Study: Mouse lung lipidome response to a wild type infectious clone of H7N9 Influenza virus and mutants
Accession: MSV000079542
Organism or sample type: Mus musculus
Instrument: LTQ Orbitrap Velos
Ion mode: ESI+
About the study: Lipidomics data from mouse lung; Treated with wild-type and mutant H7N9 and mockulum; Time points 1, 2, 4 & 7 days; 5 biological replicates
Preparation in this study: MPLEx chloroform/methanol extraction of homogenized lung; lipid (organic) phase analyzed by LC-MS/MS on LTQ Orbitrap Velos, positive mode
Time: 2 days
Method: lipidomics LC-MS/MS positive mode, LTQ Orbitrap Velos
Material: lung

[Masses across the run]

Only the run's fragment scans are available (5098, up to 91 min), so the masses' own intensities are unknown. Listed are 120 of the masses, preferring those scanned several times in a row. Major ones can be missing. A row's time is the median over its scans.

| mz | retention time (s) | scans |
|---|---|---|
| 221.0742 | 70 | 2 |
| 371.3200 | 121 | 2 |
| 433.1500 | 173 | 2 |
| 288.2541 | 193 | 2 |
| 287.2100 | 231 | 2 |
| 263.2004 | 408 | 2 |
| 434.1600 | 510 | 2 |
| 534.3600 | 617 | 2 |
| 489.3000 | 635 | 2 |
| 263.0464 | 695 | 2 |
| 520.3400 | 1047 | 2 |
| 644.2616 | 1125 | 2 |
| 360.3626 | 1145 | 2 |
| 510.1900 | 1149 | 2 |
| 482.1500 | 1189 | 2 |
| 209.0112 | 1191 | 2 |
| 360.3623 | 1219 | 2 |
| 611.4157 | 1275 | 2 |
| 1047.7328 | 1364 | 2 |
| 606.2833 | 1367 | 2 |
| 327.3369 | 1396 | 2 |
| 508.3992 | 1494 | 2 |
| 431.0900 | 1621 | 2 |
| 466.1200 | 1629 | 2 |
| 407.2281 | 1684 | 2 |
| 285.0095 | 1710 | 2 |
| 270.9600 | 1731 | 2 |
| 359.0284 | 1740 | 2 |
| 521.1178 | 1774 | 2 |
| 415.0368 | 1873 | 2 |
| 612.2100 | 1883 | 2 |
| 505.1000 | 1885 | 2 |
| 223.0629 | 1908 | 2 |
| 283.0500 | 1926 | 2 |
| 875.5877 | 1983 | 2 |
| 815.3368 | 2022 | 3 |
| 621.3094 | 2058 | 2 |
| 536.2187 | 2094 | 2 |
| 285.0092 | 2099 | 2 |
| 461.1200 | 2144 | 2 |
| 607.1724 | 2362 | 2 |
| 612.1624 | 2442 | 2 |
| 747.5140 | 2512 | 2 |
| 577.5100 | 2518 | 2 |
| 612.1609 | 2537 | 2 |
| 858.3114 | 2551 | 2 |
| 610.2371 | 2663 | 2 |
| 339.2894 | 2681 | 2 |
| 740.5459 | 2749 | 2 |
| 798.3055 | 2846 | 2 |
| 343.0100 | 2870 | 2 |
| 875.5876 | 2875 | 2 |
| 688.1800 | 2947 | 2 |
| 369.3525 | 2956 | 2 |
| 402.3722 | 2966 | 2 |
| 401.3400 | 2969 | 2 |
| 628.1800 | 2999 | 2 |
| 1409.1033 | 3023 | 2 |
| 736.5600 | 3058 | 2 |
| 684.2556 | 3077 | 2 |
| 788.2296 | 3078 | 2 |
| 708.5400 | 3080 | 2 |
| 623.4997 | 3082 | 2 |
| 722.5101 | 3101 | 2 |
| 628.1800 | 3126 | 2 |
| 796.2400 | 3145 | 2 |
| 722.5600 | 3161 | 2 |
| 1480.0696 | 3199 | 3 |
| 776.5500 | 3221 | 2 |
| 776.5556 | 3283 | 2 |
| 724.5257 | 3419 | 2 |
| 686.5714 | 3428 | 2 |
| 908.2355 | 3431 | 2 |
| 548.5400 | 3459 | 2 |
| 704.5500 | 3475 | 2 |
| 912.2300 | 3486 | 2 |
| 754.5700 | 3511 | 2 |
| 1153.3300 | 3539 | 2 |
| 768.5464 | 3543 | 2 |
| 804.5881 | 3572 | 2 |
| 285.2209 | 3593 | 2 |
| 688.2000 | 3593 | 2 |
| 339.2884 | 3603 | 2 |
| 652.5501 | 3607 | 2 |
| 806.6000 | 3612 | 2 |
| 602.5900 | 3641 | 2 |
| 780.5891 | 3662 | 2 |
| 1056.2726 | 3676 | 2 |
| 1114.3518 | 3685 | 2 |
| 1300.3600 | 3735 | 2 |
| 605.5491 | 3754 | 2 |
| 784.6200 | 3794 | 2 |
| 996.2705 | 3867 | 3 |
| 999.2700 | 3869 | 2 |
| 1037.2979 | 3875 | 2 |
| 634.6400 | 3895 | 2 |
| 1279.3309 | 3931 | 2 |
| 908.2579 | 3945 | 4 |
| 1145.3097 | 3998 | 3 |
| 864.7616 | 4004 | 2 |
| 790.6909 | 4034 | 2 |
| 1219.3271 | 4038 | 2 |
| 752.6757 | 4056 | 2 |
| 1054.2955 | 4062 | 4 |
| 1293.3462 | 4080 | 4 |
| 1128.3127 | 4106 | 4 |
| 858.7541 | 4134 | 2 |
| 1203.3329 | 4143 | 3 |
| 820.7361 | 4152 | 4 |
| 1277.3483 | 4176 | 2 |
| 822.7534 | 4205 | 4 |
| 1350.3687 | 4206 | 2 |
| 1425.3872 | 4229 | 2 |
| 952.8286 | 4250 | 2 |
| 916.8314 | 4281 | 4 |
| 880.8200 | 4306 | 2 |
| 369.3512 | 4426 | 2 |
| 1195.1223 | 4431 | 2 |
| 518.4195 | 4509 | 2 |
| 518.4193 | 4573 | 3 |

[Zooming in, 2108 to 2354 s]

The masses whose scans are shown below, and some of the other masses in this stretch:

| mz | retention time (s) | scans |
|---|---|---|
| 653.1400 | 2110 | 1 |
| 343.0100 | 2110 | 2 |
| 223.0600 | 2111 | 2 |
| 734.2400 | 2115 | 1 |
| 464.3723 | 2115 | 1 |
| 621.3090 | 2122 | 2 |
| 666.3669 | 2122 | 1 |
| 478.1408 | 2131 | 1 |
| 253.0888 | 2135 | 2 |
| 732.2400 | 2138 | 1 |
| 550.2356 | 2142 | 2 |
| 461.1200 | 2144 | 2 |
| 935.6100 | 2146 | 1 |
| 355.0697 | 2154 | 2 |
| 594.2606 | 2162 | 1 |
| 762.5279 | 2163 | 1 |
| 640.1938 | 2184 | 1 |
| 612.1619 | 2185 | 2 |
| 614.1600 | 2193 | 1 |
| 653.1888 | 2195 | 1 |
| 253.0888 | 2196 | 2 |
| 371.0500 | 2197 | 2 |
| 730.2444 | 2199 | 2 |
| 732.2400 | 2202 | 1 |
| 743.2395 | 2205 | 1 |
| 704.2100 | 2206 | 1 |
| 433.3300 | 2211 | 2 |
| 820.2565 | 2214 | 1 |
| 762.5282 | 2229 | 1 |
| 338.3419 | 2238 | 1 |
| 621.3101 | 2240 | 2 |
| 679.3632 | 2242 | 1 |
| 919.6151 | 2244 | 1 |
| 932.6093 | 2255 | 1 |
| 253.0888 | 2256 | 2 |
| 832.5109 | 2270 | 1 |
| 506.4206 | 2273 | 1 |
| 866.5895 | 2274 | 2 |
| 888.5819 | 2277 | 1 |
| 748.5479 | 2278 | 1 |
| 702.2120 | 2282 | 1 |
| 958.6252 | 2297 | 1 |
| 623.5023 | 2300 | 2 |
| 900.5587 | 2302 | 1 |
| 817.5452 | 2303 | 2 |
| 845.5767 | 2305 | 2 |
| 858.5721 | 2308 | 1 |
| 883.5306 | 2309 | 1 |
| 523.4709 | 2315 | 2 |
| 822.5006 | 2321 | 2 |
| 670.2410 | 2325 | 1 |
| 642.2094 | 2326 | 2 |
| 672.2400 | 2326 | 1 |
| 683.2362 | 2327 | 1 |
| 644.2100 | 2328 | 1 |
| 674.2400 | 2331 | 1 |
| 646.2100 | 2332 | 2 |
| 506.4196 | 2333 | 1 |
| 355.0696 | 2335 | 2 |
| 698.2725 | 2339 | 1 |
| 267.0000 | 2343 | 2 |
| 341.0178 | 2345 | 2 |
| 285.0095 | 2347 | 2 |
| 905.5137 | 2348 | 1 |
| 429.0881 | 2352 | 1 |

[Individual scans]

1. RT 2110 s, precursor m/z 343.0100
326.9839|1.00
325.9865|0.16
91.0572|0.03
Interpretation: Reads as inorganic or metal-containing ion. Confidence 0.80.

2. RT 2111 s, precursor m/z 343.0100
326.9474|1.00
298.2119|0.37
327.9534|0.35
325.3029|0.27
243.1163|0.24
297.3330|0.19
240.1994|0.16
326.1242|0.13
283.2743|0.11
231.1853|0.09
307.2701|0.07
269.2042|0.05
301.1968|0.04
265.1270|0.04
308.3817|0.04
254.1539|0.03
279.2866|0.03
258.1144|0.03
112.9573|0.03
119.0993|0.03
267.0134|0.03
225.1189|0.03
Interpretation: Reads as inorganic or metal-containing ion. A better scan would help confirm this. Confidence 0.78.

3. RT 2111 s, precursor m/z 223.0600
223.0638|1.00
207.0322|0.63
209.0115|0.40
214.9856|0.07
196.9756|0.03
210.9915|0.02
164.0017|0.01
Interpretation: Reads as siloxane background ion. Confidence 0.95.

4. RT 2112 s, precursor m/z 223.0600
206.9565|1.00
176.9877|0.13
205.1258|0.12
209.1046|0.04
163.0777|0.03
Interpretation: Reads as siloxane background ion. A better scan would help confirm this. Confidence 0.93.

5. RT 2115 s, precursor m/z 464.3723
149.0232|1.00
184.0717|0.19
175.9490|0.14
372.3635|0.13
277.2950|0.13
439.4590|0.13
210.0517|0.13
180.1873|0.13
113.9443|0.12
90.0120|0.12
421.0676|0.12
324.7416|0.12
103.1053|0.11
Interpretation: Best ion formula, uncertain: C28H50NO4+.

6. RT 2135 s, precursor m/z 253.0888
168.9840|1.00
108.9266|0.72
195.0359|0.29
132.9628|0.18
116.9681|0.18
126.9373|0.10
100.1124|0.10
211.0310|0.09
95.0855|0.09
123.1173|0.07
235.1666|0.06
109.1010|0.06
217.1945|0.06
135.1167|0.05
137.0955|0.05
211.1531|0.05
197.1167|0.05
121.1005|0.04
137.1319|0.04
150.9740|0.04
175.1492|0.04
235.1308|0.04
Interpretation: Low-mass fragments fit 135.1167 C10H15+, 123.1173 C9H15+, 109.1010 C8H13+, 95.0855 C7H11+.

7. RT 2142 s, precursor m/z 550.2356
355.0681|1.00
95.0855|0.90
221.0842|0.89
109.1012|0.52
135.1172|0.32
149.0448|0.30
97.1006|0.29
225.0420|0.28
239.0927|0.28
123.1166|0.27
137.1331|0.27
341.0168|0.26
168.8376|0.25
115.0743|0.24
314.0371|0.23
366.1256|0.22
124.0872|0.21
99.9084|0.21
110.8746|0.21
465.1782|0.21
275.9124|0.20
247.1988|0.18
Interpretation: Reads as siloxane background ion. A better scan would help confirm this. Confidence 0.93.

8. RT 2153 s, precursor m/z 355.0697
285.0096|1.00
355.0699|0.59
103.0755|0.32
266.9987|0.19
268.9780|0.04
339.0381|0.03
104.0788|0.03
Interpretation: Reads as siloxane background ion. Confidence 0.95.

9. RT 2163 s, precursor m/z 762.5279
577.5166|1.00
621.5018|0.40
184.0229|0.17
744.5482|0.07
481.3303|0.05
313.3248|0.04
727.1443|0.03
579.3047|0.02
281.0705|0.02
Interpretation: Lipid: PS 34:1 (C40H76NO10P, [M+H]+).
Peak assignments: m/z 481.3303 C24H50O7P+ | m/z 577.5166 C37H69O4+ | m/z 621.5018 C38H70O4P+

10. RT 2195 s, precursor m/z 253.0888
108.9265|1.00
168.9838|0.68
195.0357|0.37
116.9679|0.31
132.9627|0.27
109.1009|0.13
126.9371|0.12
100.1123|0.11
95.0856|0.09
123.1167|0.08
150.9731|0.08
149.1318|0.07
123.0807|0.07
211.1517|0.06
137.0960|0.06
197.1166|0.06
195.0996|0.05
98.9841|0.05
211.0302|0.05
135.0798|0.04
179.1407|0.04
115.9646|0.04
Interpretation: Low-mass fragments fit 149.1318 C11H17+, 123.1167 C9H15+, 123.0807 C8H11O+, 109.1009 C8H13+, 95.0856 C7H11+.

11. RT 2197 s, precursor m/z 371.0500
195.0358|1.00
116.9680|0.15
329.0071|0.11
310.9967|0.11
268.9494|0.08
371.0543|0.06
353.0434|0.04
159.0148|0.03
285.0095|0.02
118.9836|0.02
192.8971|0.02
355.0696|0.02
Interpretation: Ranked ion formulas (unconfirmed): C15H16O9P+, score 0.31.

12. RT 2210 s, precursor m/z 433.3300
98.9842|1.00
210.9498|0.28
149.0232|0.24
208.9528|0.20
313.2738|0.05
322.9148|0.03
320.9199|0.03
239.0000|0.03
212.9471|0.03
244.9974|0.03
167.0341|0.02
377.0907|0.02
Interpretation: Best ion formula, uncertain: C27H45O4+. Some main peaks are unassigned, so the spectrum may be mixed.

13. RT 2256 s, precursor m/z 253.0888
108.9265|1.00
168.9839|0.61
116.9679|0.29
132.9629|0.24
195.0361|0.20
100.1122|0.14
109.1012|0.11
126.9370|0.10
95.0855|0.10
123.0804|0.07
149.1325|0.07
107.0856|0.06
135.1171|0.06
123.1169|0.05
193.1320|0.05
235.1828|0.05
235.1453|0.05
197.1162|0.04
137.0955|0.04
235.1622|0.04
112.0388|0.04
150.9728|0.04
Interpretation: Low-mass fragments fit 149.1325 C11H17+, 135.1171 C10H15+, 109.1012 C8H13+, 107.0856 C8H11+, 95.0855 C7H11+.

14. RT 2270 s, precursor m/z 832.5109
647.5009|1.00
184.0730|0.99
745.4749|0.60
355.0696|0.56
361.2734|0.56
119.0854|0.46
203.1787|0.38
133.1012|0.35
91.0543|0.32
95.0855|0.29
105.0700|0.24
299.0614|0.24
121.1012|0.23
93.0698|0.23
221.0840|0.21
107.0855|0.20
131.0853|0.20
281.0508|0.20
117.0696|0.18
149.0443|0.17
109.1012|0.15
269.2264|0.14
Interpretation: phosphatidylserine; PS 40:8; C46H74NO10P; [M+H]+.
Peak assignments: m/z 91.0543 C7H7+ | m/z 93.0698 C7H9+ | m/z 95.0855 C7H11+ | m/z 105.0700 C8H9+ | m/z 107.0855 C8H11+ | m/z 109.1012 C8H13+ | m/z 117.0696 C9H9+ | m/z 119.0854 C9H11+ | m/z 121.1012 C9H13+ | m/z 131.0853 C10H11+ | m/z 133.1012 C10H13+ | m/z 149.0443 C5H9O5+ | m/z 203.1787 C15H23+ | m/z 221.0840 C15H11NO+• | m/z 269.2264 C20H29+ | m/z 355.0696 C18H13NO7+• | m/z 361.2734 C23H37O3+

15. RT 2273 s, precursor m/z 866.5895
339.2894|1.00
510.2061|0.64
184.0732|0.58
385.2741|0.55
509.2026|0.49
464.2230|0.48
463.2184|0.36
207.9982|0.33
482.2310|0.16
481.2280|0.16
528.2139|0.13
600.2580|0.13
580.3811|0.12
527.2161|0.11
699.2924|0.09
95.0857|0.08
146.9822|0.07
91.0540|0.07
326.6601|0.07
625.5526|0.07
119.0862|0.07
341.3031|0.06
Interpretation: A weak lead: PS 42:5, C48H84NO10P, [M+H]+. Confidence 0.57.
Peak assignments: m/z 91.0540 C7H7+ | m/z 95.0857 C7H11+ | m/z 119.0862 C9H11+ | m/z 184.0732 C5H15NO4P+ | m/z 339.2894 C21H39O3+ | m/z 385.2741 C25H37O3+ | m/z 482.2310 C24H37NO7P+ | m/z 528.2139 C25H37O10P+• | m/z 625.5526 C42H73O3+

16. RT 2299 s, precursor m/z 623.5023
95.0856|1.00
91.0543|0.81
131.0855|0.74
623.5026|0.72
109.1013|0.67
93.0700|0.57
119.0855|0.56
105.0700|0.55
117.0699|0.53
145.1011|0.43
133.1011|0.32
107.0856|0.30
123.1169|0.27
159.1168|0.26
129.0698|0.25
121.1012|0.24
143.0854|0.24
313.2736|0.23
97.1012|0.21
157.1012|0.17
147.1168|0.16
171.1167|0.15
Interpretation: C41H67O4+; most likely C41H68O5 as [M+H-H2O]+. No structure assigned. Confidence 0.96.
Peak assignments: m/z 91.0543 C7H7+ | m/z 93.0700 C7H9+ | m/z 95.0856 C7H11+ | m/z 97.1012 C7H13+ | m/z 105.0700 C8H9+ | m/z 107.0856 C8H11+ | m/z 109.1013 C8H13+ | m/z 117.0699 C9H9+ | m/z 119.0855 C9H11+ | m/z 121.1012 C9H13+ | m/z 123.1169 C9H15+ | m/z 129.0698 C10H9+ | m/z 131.0855 C10H11+ | m/z 133.1011 C10H13+ | m/z 143.0854 C11H11+ | m/z 145.1011 C11H13+ | m/z 147.1168 C11H15+ | m/z 157.1012 C12H13+ | m/z 159.1168 C12H15+ | m/z 171.1167 C13H15+ | m/z 313.2736 C19H37O3+ | m/z 623.5026 precursor

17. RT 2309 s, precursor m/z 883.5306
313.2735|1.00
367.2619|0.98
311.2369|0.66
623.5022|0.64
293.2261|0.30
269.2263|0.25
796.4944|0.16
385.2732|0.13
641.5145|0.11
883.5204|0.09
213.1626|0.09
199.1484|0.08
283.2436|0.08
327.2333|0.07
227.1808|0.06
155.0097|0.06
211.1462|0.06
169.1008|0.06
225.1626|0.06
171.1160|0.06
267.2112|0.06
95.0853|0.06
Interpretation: Lipid PI 38:6 (C47H79O13P, [M+H]+); chains and positions are not fixed. Confidence 0.95.
Peak assignments: m/z 95.0853 C7H11+ | m/z 155.0097 C3H8O5P+ | m/z 169.1008 C13H13+ | m/z 171.1160 C13H15+ | m/z 199.1484 C15H19+ | m/z 211.1462 C9H24O3P+ | m/z 267.2112 C20H27+ | m/z 269.2263 C20H29+ | m/z 283.2436 C21H31+ | m/z 293.2261 C22H29+ | m/z 311.2369 C22H31O+ | m/z 313.2735 C19H37O3+ | m/z 327.2333 C22H31O2+

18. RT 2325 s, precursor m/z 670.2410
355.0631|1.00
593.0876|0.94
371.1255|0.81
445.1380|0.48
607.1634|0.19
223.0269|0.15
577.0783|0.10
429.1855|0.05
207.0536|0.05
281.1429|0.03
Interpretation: Reads as siloxane background ion. A better scan would help confirm this. Confidence 0.93.

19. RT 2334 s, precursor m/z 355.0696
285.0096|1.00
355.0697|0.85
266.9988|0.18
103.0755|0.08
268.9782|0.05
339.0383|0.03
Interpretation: Reads as siloxane background ion. Confidence 0.95.

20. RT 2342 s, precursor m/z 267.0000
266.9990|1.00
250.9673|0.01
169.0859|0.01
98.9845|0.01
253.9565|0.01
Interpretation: Reads as inorganic or metal-containing ion. Confidence 0.80.

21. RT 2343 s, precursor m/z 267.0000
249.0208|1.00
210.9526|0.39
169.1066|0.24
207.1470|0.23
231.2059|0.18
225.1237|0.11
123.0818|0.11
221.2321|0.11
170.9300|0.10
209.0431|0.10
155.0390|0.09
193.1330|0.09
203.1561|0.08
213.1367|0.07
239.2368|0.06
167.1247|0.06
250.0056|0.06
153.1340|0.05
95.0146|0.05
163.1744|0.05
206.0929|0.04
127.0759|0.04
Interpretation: Reads as inorganic or metal-containing ion. A better scan would help confirm this. Confidence 0.78.

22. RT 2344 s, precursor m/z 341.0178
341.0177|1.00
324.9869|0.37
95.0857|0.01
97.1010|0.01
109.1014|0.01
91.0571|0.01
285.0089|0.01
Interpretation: Ranked ion formulas (unconfirmed): C14H14ClN2O2S2+, score 0.18.

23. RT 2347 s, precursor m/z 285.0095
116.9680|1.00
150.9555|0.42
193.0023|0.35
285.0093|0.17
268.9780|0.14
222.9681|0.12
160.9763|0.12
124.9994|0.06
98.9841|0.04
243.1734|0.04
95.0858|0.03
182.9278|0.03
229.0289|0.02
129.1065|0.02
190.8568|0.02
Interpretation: Reads as inorganic or metal-containing ion. Confidence 0.80.

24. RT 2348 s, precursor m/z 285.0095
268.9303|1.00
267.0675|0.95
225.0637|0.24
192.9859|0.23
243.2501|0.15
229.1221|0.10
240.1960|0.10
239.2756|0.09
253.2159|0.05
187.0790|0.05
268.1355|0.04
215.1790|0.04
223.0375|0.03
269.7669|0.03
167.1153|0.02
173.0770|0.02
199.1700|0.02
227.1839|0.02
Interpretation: Reads as inorganic or metal-containing ion. A better scan would help confirm this. Confidence 0.78.

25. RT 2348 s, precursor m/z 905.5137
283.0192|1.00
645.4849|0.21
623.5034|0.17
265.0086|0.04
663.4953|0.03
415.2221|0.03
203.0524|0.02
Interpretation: Lipid PI 38:6 (C47H79O13P, [M+Na]+); chains and positions are not fixed. Confidence 0.98.
Peak assignments: m/z 265.0086 C6H11NaO8P+ | m/z 283.0192 C6H13NaO9P+

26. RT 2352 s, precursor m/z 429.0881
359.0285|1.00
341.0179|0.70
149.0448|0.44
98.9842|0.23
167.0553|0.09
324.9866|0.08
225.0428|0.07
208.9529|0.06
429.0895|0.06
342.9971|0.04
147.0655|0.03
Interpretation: Reads as siloxane background ion. Confidence 0.95.

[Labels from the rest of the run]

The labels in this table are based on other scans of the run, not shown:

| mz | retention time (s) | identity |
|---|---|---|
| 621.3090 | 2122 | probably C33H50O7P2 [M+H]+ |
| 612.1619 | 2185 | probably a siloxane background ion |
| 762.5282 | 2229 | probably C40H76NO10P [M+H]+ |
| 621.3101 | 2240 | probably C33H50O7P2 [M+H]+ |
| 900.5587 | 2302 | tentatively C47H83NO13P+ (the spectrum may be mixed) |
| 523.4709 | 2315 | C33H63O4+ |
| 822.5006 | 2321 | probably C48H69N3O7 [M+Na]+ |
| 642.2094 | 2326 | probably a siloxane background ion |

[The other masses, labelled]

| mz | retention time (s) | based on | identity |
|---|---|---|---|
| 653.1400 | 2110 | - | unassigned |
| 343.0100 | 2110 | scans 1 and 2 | probably an inorganic or metal-containing ion |
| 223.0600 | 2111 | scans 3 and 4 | probably a siloxane background ion |
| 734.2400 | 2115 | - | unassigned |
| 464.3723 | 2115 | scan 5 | tentatively C28H50NO4+ |
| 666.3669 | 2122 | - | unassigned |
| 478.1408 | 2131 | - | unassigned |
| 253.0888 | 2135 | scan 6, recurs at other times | unassigned (perhaps background, or a peak's tail) |
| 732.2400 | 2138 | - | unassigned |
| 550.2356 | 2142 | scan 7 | probably a siloxane background ion |
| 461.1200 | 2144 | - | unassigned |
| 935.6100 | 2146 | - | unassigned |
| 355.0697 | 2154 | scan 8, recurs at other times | probably a siloxane background ion (perhaps background, or a peak's tail) |
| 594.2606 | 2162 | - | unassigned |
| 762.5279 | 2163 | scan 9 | PS 34:1, C40H76NO10P [M+H]+ |
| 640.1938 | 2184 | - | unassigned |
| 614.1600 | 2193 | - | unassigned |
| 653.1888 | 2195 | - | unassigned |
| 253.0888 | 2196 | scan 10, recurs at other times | unassigned (perhaps background, or a peak's tail) |
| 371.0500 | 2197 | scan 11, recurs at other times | unassigned (perhaps background, or a peak's tail) |
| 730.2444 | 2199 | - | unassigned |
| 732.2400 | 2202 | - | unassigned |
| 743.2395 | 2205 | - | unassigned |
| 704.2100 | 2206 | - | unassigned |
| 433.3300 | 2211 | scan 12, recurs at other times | tentatively C27H45O4+ (the spectrum may be mixed) (perhaps background, or a peak's tail) |
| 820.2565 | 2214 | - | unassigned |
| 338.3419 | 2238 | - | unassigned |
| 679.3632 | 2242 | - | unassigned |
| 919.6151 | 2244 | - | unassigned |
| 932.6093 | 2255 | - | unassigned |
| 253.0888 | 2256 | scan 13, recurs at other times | unassigned (perhaps background, or a peak's tail) |
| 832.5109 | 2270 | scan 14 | PS 40:8, C46H74NO10P [M+H]+ |
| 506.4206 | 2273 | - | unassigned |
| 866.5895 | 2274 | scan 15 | tentatively PS 42:5, C48H84NO10P [M+H]+ |
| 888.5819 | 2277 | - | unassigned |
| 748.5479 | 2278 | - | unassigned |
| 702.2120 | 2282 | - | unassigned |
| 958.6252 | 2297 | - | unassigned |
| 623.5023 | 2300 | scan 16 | probably C41H68O5 [M+H-H2O]+ |
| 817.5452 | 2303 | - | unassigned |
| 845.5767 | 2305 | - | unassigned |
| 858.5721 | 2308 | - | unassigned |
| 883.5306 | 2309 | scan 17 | PI 38:6, C47H79O13P [M+H]+ |
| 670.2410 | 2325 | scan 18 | probably a siloxane background ion |
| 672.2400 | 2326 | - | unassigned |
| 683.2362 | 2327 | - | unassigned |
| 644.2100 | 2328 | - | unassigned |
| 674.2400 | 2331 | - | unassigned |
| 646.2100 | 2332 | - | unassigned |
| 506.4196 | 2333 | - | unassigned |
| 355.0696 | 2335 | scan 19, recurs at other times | probably a siloxane background ion (perhaps background, or a peak's tail) |
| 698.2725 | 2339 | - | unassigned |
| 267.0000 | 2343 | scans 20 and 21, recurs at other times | probably an inorganic or metal-containing ion (perhaps background, or a peak's tail) |
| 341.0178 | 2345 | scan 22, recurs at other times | unassigned (perhaps background, or a peak's tail) |
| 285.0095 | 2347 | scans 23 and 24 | probably an inorganic or metal-containing ion |
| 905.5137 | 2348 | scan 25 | PI 38:6, C47H79O13P [M+Na]+ |
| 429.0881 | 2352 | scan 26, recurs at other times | probably a siloxane background ion (perhaps background, or a peak's tail) |